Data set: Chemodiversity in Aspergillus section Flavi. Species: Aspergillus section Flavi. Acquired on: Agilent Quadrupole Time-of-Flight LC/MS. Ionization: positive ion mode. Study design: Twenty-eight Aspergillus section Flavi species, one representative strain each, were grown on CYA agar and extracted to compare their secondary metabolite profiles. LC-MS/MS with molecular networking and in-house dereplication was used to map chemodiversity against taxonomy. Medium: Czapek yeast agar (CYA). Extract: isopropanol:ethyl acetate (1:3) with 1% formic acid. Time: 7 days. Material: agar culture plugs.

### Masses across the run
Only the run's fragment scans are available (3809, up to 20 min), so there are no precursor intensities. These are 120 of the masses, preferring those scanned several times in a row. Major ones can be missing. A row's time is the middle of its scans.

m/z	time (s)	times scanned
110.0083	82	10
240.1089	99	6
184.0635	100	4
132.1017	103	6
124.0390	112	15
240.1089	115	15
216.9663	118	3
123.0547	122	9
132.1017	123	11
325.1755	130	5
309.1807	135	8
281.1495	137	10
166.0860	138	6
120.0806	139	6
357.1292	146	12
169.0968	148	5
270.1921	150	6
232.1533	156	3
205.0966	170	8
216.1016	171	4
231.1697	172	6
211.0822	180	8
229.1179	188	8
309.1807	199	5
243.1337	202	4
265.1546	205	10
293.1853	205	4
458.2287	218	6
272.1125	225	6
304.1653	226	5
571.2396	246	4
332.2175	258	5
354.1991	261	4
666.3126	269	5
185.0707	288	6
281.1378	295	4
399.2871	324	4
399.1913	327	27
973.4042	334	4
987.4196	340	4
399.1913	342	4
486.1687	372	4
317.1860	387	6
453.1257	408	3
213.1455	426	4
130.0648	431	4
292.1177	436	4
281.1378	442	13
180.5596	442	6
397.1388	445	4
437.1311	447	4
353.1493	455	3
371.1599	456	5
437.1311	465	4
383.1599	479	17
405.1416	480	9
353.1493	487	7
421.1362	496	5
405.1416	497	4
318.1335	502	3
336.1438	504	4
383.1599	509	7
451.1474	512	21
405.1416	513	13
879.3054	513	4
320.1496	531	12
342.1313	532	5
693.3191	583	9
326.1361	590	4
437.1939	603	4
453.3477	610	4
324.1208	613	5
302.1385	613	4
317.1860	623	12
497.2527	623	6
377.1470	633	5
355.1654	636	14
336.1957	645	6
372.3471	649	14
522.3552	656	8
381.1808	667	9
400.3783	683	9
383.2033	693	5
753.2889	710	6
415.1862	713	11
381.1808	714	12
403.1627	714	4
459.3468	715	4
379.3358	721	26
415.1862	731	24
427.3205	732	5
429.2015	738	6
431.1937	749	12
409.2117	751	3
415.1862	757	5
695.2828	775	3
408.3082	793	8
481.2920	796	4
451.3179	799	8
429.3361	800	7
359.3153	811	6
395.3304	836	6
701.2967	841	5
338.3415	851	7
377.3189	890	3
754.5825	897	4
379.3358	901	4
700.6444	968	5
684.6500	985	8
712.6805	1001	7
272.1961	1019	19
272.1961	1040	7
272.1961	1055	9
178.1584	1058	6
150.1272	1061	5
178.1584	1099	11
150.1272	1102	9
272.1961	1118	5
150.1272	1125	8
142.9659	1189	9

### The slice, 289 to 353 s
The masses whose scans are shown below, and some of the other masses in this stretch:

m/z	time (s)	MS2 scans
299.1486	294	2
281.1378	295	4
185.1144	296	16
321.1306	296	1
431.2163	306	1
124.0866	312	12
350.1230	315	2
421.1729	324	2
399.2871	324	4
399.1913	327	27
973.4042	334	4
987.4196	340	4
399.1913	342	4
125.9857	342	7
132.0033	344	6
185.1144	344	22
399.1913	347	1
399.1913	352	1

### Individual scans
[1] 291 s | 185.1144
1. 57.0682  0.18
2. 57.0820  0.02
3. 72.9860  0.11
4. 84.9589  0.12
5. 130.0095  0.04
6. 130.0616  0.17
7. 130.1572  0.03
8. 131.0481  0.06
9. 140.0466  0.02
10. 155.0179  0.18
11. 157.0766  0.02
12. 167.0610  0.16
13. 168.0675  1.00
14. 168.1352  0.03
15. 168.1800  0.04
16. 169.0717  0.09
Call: Likely inorganic or metal-containing ion. This scan alone may not settle the call. Confidence 0.78.

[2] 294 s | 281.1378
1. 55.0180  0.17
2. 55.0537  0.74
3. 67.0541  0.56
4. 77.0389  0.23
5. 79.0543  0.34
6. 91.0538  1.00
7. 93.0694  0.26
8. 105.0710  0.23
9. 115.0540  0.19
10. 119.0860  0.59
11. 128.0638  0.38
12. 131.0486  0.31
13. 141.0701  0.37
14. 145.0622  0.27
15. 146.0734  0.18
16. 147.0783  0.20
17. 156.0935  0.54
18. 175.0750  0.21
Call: Ion C15H21O5+, likely [M+H]+ of C15H20O5; structure open. Confidence 0.95.
Peak formulas, by exact mass:
  55.0180 C3H3O+
  55.0537 C4H7+
  67.0541 C5H7+
  77.0389 C6H5+
  79.0543 C6H7+
  91.0538 C7H7+ (loss of C8H14O5)
  93.0694 C7H9+ (loss of C8H12O5)
  115.0540 C9H7+ (loss of C6H14O5)
  119.0860 C9H11+ (loss of C6H10O5)
  131.0486 C9H7O+ (loss of C6H14O4)
  141.0701 C11H9+
  156.0935 C12H12+•
  175.0750 C11H11O2+ (loss of C4H10O3)

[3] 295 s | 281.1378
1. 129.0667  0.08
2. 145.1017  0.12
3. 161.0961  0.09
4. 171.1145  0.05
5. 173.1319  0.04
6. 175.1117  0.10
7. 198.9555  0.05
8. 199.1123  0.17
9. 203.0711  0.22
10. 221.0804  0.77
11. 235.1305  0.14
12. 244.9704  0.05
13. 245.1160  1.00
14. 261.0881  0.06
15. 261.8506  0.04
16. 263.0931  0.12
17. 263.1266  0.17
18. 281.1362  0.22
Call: Ion C15H21O5+, likely [M+H]+ of C15H20O5; structure open. Confidence 0.93.
Peak formulas, by exact mass:
  145.1017 C11H13+ (loss of C4H8O5)
  161.0961 C11H13O+ (loss of C4H8O4)
  173.1319 C13H17+ (loss of C2H4O5)
  175.1117 C12H15O+ (loss of C3H6O4)
  199.1123 C14H15O+
  221.0804 C12H13O4+ (loss of C3H8O)
  245.1160 C15H17O3+ (loss of 2 H2O)
  263.1266 C15H19O4+ (loss of H2O)
  281.1362 C15H21O5+ (precursor)
Chance of each structure:
  Koningic acid, CC(C)C1CCC2(CO2)C2C(=O)OCC(C(=O)O)=CC12 as [M+H]+, p=0.45
  CC(C)C1CCC2=C(C(=O)OC2)C1C=C(CO)C(=O)O as [M+H]+, p=0.13
  Hydroheptilidic-acid, CC(C)C1CCC2(O)COC(=O)C2C1C=C(CO)C(=O)O as [M+H-H2O]+, p=0.04
  CC1CC(O)C(C(C)C)c2cc(C(=O)O)c(O)c(O)c21 as [M+H]+, p=0.04
  something else, p=0.34

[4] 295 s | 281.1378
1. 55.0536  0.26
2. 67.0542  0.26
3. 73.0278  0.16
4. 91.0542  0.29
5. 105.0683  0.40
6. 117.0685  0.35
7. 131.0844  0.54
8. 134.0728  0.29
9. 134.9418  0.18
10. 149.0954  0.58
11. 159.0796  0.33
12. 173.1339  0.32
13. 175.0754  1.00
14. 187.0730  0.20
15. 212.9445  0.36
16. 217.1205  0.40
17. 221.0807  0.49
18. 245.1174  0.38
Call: Ion C15H21O5+, likely [M+H]+ of C15H20O5; structure open. Confidence 0.94.
Peak formulas, by exact mass:
  55.0536 C4H7+
  67.0542 C5H7+
  73.0278 C3H5O2+
  91.0542 C7H7+ (loss of C8H14O5)
  131.0844 C10H11+ (loss of C5H10O5)
  134.0728 C9H10O+•
  149.0954 C10H13O+ (loss of C5H8O4)
  159.0796 C11H11O+ (loss of C4H10O4)
  175.0754 C11H11O2+ (loss of C4H10O3)
  217.1205 C14H17O2+ (loss of CH2O2 + H2O)
  221.0807 C12H13O4+ (loss of C3H8O)
  245.1174 C15H17O3+ (loss of 2 H2O)
Chance of each structure:
  Koningic acid, CC(C)C1CCC2(CO2)C2C(=O)OCC(C(=O)O)=CC12 as [M+H]+, p=0.18
  CC(C)C1CCC2=C(C(=O)OC2)C1C=C(CO)C(=O)O as [M+H]+, p=0.07
  Artemisitene, C=C1C(=O)OC2OC3(C)CCC4C(C)CCC1C24OO3 as [M+H]+, p=0.06
  Hydroheptilidic-acid, CC(C)C1CCC2(O)COC(=O)C2C1C=C(CO)C(=O)O as [M+H-H2O]+, p=0.05
  something else, p=0.64

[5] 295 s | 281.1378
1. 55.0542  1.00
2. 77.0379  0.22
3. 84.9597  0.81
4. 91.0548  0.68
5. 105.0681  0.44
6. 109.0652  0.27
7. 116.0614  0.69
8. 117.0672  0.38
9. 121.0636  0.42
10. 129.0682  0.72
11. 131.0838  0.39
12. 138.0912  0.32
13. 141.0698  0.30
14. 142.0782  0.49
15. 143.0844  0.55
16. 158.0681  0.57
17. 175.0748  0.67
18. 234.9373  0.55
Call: Ion C15H21O5+, likely [M+H]+ of C15H20O5; structure open. Confidence 0.93.
Peak formulas, by exact mass:
  55.0542 C4H7+
  77.0379 C6H5+
  91.0548 C7H7+ (loss of C8H14O5)
  109.0652 C7H9O+ (loss of C8H12O4)
  116.0614 C9H8+•
  121.0636 C8H9O+ (loss of C7H12O4)
  141.0698 C11H9+
  142.0782 C11H10+•
  143.0844 C11H11+ (loss of C4H10O5)
  175.0748 C11H11O2+ (loss of C4H10O3)

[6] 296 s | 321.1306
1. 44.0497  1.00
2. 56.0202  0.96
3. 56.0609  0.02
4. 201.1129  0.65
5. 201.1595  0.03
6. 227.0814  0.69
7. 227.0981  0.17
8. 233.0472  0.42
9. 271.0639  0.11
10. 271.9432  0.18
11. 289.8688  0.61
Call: Tentative composition C15H22NaO6+. This scan alone may not settle the call. Some main peaks are unassigned, so the spectrum may be mixed.

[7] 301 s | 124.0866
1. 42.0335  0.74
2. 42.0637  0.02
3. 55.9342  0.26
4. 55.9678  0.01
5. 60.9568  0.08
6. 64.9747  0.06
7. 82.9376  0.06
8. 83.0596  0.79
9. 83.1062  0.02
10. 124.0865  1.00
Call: The ion is C6H10N3+. Confidence 1.00.
Peak formulas, by exact mass:
  42.0335 C2H4N+ (loss of C4H6N2)
  83.0596 C4H7N2+ (loss of C2H3N)
  124.0865 C6H10N3+ (precursor)

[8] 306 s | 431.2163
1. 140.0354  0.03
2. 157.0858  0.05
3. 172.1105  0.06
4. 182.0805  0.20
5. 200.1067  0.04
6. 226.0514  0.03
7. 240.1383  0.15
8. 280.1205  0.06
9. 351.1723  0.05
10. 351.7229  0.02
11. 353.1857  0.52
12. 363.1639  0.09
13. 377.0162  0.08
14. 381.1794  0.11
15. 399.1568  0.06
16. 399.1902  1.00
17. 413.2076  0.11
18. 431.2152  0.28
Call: Tentative composition C23H31N2O6+. Confidence 0.65.
Peak formulas, by exact mass:
  157.0858 C8H13O3+
  182.0805 C9H12NO3+
  240.1383 C16H18NO+ (loss of C7H13NO5)
  353.1857 C21H25N2O3+ (loss of C2H6O3)
  381.1794 C22H25N2O4+
  399.1902 C22H27N2O5+ (loss of CH4O)
  413.2076 C23H29N2O5+ (loss of H2O)
  431.2152 C23H31N2O6+ (precursor)

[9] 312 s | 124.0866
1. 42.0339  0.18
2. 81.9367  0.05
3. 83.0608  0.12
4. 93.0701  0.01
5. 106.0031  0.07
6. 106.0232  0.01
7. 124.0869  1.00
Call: The ion is C6H10N3+. Confidence 1.00. Class: Organonitrogen compounds.
Peak formulas, by exact mass:
  42.0339 C2H4N+ (loss of C4H6N2)
  83.0608 C4H7N2+ (loss of C2H3N)
  124.0869 C6H10N3+ (precursor)

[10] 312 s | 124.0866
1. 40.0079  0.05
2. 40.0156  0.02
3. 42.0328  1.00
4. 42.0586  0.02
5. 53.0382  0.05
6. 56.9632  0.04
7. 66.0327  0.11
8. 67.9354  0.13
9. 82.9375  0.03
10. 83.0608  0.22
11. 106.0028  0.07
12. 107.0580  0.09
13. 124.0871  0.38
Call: Ion C6H10N3+, likely [M+H]+ of C6H9N3; structure open. Confidence 0.97.
Peak formulas, by exact mass:
  42.0328 C2H4N+ (loss of C4H6N2)
  53.0382 C4H5+ (loss of C2H5N3)
  66.0327 C4H4N+ (loss of C2H6N2)
  83.0608 C4H7N2+ (loss of C2H3N)
  124.0871 C6H10N3+ (precursor)
Chance of each structure for C6H9N3 [M+H]+:
  2,4,6-trimethyl-1,3,5-triazine, Cc1nc(C)nc(C)n1, p=0.15
  Cyanomethine, Cc1cc(N)nc(C)n1, p=0.09
  2,5-dimethylpyrimidin-4-amine, Cc1ncc(C)c(N)n1, p=0.03
  something else, p=0.73

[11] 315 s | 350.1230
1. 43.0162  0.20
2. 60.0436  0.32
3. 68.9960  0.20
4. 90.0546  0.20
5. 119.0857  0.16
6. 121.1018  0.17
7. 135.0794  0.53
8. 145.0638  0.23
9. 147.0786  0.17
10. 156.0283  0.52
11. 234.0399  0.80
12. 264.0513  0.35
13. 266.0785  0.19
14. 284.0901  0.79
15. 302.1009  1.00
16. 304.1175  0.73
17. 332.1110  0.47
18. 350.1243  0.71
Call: Ion C17H20NO7+, likely [M+H]+ of C17H19NO7; structure open. Confidence 0.96.
Peak formulas, by exact mass:
  60.0436 C2H6NO+
  68.9960 C3HO2+
  90.0546 C3H8NO2+
  119.0857 C9H11+
  121.1018 C9H13+
  135.0794 C9H11O+
  145.0638 C10H9O+
  156.0283 C6H6NO4+ (loss of C11H14O3)
  234.0399 C11H8NO5+ (loss of C6H12O2)
  264.0513 C12H10NO6+ (loss of C5H10O)
  266.0785 C13H14O6+•
  284.0901 C16H14NO4+
  302.1009 C16H16NO5+ (loss of CH4O2)
  304.1175 C16H18NO5+ (loss of CH2O2)
  332.1110 C17H18NO6+ (loss of H2O)
  350.1243 C17H20NO7+ (precursor)

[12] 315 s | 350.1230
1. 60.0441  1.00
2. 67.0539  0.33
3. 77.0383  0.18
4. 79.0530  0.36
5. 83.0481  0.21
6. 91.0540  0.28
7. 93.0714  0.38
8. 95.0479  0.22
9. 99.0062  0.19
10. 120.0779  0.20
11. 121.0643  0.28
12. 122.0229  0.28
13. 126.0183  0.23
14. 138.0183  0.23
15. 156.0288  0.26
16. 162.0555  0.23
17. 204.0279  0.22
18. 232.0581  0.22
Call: Tentative composition C17H20NO7+. Confidence 0.80.
Peak formulas, by exact mass:
  60.0441 C2H6NO+
  67.0539 C5H7+
  77.0383 C6H5+
  83.0481 C5H7O+
  91.0540 C7H7+
  95.0479 C6H7O+
  121.0643 C8H9O+
  122.0229 C6H4NO2+
  126.0183 C5H4NO3+
  138.0183 C6H4NO3+
  156.0288 C6H6NO4+ (loss of C11H14O3)
  162.0555 C9H8NO2+ (loss of C8H12O5)
  204.0279 C10H6NO4+ (loss of C7H14O3)
  232.0581 C9H12O7+•

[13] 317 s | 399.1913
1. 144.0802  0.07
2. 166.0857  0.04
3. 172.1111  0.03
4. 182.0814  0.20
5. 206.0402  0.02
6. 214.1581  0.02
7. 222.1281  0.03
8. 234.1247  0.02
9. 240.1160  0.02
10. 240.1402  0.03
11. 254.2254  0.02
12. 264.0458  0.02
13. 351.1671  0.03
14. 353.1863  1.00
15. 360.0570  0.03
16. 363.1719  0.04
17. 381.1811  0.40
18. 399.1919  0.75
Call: Ion C22H27N2O5+, likely [M+H]+ of C22H26N2O5; structure open. Confidence 0.96.
Peak formulas, by exact mass:
  144.0802 C10H10N+
  166.0857 C9H12NO2+
  182.0814 C9H12NO3+
  353.1863 C21H25N2O3+ (loss of CH2O2)
  381.1811 C22H25N2O4+ (loss of H2O)
  399.1919 C22H27N2O5+ (precursor)

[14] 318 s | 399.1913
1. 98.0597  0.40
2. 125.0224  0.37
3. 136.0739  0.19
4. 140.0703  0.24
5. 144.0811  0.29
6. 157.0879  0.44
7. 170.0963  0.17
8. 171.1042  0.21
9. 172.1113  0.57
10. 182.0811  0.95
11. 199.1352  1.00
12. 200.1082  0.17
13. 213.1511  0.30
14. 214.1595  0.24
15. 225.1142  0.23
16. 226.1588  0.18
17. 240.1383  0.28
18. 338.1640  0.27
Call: Ion C22H27N2O5+, likely [M+H]+ of C22H26N2O5; structure open. Confidence 0.85.
Peak formulas, by exact mass:
  98.0597 C5H8NO+
  125.0224 C6H5O3+
  140.0703 C7H10NO2+
  144.0811 C10H10N+
  157.0879 C11H11N+•
  170.0963 C12H12N+
  171.1042 C12H13N+•
  172.1113 C12H14N+
  182.0811 C9H12NO3+
  199.1352 C14H17N+•
  213.1511 C15H19N+•
  214.1595 C15H20N+ (loss of C7H7NO5)
  225.1142 C15H15NO+•
  226.1588 C16H20N+ (loss of C6H7NO5)
  240.1383 C16H18NO+ (loss of C6H9NO4)

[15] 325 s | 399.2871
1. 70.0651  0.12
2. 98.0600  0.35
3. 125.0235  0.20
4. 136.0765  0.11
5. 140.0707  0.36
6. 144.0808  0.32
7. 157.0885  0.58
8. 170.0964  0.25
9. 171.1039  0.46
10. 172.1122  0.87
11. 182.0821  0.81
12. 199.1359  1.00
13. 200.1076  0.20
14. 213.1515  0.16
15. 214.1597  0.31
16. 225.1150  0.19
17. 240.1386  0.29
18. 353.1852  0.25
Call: Fragments with one fitting formula: 172.1122 C12H14N+, 170.0964 C12H12N+, 144.0808 C10H10N+, 140.0707 C7H10NO2+, 125.0235 C6H5O3+, 98.0600 C5H8NO+, 70.0651 C4H8N+.

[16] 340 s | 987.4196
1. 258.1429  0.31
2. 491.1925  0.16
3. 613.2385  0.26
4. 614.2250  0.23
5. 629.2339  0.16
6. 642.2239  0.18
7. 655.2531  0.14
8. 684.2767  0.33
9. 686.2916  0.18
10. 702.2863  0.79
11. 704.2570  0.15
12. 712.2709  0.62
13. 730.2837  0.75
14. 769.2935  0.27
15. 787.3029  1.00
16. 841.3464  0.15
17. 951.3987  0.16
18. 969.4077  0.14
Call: Neutral losses: H2O to 969.4077, 2 H2O to 951.3987.

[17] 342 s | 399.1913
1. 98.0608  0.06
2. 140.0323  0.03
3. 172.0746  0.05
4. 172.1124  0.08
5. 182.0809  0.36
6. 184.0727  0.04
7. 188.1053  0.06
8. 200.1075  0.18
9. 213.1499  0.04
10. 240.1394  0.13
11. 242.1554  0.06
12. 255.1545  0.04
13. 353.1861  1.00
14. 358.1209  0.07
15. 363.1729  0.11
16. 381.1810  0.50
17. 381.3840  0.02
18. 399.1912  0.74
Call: Ion C22H27N2O5+, likely [M+H]+ of C22H26N2O5; structure open. Confidence 0.95.
Peak formulas, by exact mass:
  98.0608 C5H8NO+
  172.0746 C11H10NO+
  172.1124 C12H14N+
  182.0809 C9H12NO3+
  188.1053 C12H14NO+
  200.1075 C13H14NO+ (loss of C9H13NO4)
  353.1861 C21H25N2O3+ (loss of CH2O2)
  381.1810 C22H25N2O4+ (loss of H2O)
  399.1912 C22H27N2O5+ (precursor)

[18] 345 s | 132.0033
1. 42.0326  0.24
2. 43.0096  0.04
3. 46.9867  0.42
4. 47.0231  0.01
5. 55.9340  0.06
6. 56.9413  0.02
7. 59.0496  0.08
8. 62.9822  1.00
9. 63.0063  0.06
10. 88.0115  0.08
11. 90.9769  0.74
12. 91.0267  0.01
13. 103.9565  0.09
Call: Likely inorganic or metal-containing ion. Confidence 0.80.

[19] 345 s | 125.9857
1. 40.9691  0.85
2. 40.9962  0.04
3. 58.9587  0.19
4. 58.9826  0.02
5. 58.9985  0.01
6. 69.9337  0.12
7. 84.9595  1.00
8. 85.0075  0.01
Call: Likely inorganic or metal-containing ion. Confidence 0.80.

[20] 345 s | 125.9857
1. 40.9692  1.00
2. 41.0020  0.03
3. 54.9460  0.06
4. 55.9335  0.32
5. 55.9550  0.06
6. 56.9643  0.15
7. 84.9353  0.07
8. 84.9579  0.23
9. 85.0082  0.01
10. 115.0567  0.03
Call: Likely inorganic or metal-containing ion. Confidence 0.80.

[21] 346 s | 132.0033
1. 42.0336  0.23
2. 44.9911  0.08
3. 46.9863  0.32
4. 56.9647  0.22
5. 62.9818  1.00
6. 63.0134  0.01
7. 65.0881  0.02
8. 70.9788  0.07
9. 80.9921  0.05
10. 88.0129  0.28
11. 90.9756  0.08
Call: Likely inorganic or metal-containing ion. Confidence 0.80.

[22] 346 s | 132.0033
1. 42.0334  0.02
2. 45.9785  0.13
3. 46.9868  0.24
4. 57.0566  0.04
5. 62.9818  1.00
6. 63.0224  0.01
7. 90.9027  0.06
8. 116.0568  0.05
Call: Likely inorganic or metal-containing ion. Confidence 0.80.

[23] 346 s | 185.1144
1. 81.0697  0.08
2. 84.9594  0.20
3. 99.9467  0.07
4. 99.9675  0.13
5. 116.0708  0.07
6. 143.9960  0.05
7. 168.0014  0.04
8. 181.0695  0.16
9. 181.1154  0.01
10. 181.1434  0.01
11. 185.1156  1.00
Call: Likely inorganic or metal-containing ion. This scan alone may not settle the call. Confidence 0.78.

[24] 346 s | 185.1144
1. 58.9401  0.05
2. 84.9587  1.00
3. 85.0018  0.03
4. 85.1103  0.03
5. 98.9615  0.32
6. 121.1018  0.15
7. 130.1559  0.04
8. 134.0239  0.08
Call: Likely inorganic or metal-containing ion. Confidence 0.80.

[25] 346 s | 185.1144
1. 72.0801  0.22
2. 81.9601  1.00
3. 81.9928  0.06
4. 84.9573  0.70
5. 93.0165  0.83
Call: Likely inorganic or metal-containing ion. This scan alone may not settle the call. Confidence 0.78.

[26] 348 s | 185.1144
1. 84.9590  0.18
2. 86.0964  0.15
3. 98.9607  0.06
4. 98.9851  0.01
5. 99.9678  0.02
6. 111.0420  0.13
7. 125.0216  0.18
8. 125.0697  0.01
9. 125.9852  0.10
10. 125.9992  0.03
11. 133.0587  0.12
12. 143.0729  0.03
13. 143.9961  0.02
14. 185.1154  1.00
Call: Likely inorganic or metal-containing ion. This scan alone may not settle the call. Confidence 0.78.

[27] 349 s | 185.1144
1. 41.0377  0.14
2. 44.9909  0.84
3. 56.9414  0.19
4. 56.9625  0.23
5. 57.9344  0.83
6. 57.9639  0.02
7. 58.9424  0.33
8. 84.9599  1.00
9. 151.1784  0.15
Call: Likely inorganic or metal-containing ion. This scan alone may not settle the call. Confidence 0.77.

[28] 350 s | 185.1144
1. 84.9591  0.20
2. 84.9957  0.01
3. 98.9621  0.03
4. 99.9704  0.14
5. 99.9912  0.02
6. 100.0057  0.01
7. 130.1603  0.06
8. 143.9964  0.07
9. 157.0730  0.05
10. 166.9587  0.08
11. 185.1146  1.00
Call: Likely inorganic or metal-containing ion. This scan alone may not settle the call. Confidence 0.78.

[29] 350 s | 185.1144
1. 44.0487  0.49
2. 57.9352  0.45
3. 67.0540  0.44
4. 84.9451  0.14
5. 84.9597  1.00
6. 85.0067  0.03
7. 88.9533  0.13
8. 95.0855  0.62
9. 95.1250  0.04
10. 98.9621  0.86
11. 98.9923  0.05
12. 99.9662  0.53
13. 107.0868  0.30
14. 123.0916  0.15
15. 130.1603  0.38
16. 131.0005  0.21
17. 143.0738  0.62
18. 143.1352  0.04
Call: Likely inorganic or metal-containing ion. This scan alone may not settle the call. Confidence 0.78.

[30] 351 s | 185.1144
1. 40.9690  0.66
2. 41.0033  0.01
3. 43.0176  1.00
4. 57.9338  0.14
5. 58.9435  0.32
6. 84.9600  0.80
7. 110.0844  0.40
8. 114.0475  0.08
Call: Likely inorganic or metal-containing ion. This scan alone may not settle the call. Confidence 0.77.

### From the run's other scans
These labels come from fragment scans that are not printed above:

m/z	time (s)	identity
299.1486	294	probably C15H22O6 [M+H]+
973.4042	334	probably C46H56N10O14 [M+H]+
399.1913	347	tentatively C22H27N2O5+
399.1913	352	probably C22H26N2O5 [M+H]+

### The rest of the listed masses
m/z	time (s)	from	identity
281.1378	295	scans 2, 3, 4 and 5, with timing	probably [M+H-H2O]+ of the molecule that gives 299.1486 (C15H22O6)
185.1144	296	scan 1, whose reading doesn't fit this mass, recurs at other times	not assigned (perhaps background, or a peak's tail)
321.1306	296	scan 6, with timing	probably [M+Na]+ of the molecule that gives 299.1486 (C15H22O6)
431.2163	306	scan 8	tentatively C23H31N2O6+
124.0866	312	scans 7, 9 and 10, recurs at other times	probably C6H9N3 [M+H]+ (perhaps background, or a peak's tail)
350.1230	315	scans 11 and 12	probably C17H19NO7 [M+H]+
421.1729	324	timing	probably [M+Na]+ of the molecule that gives 399.1913 (C22H26N2O5)
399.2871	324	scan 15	not assigned
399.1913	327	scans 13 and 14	probably C22H26N2O5 [M+H]+
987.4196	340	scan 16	not assigned
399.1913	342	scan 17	probably C22H26N2O5 [M+H]+
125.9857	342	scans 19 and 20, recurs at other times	probably an inorganic or metal-containing ion (perhaps background, or a peak's tail)
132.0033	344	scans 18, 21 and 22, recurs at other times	probably an inorganic or metal-containing ion (perhaps background, or a peak's tail)
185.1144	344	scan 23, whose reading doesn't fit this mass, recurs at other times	not assigned (perhaps background, or a peak's tail)

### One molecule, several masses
- At 294 s, 3 masses probably come from one molecule, C15H22O6: 299.1486 [M+H]+, 321.1306 [M+Na]+ and 281.1378 [M+H-H2O]+.
- At 327 s, 2 masses probably come from one molecule, C22H26N2O5: 399.1913 [M+H]+ and 421.1729 [M+Na]+.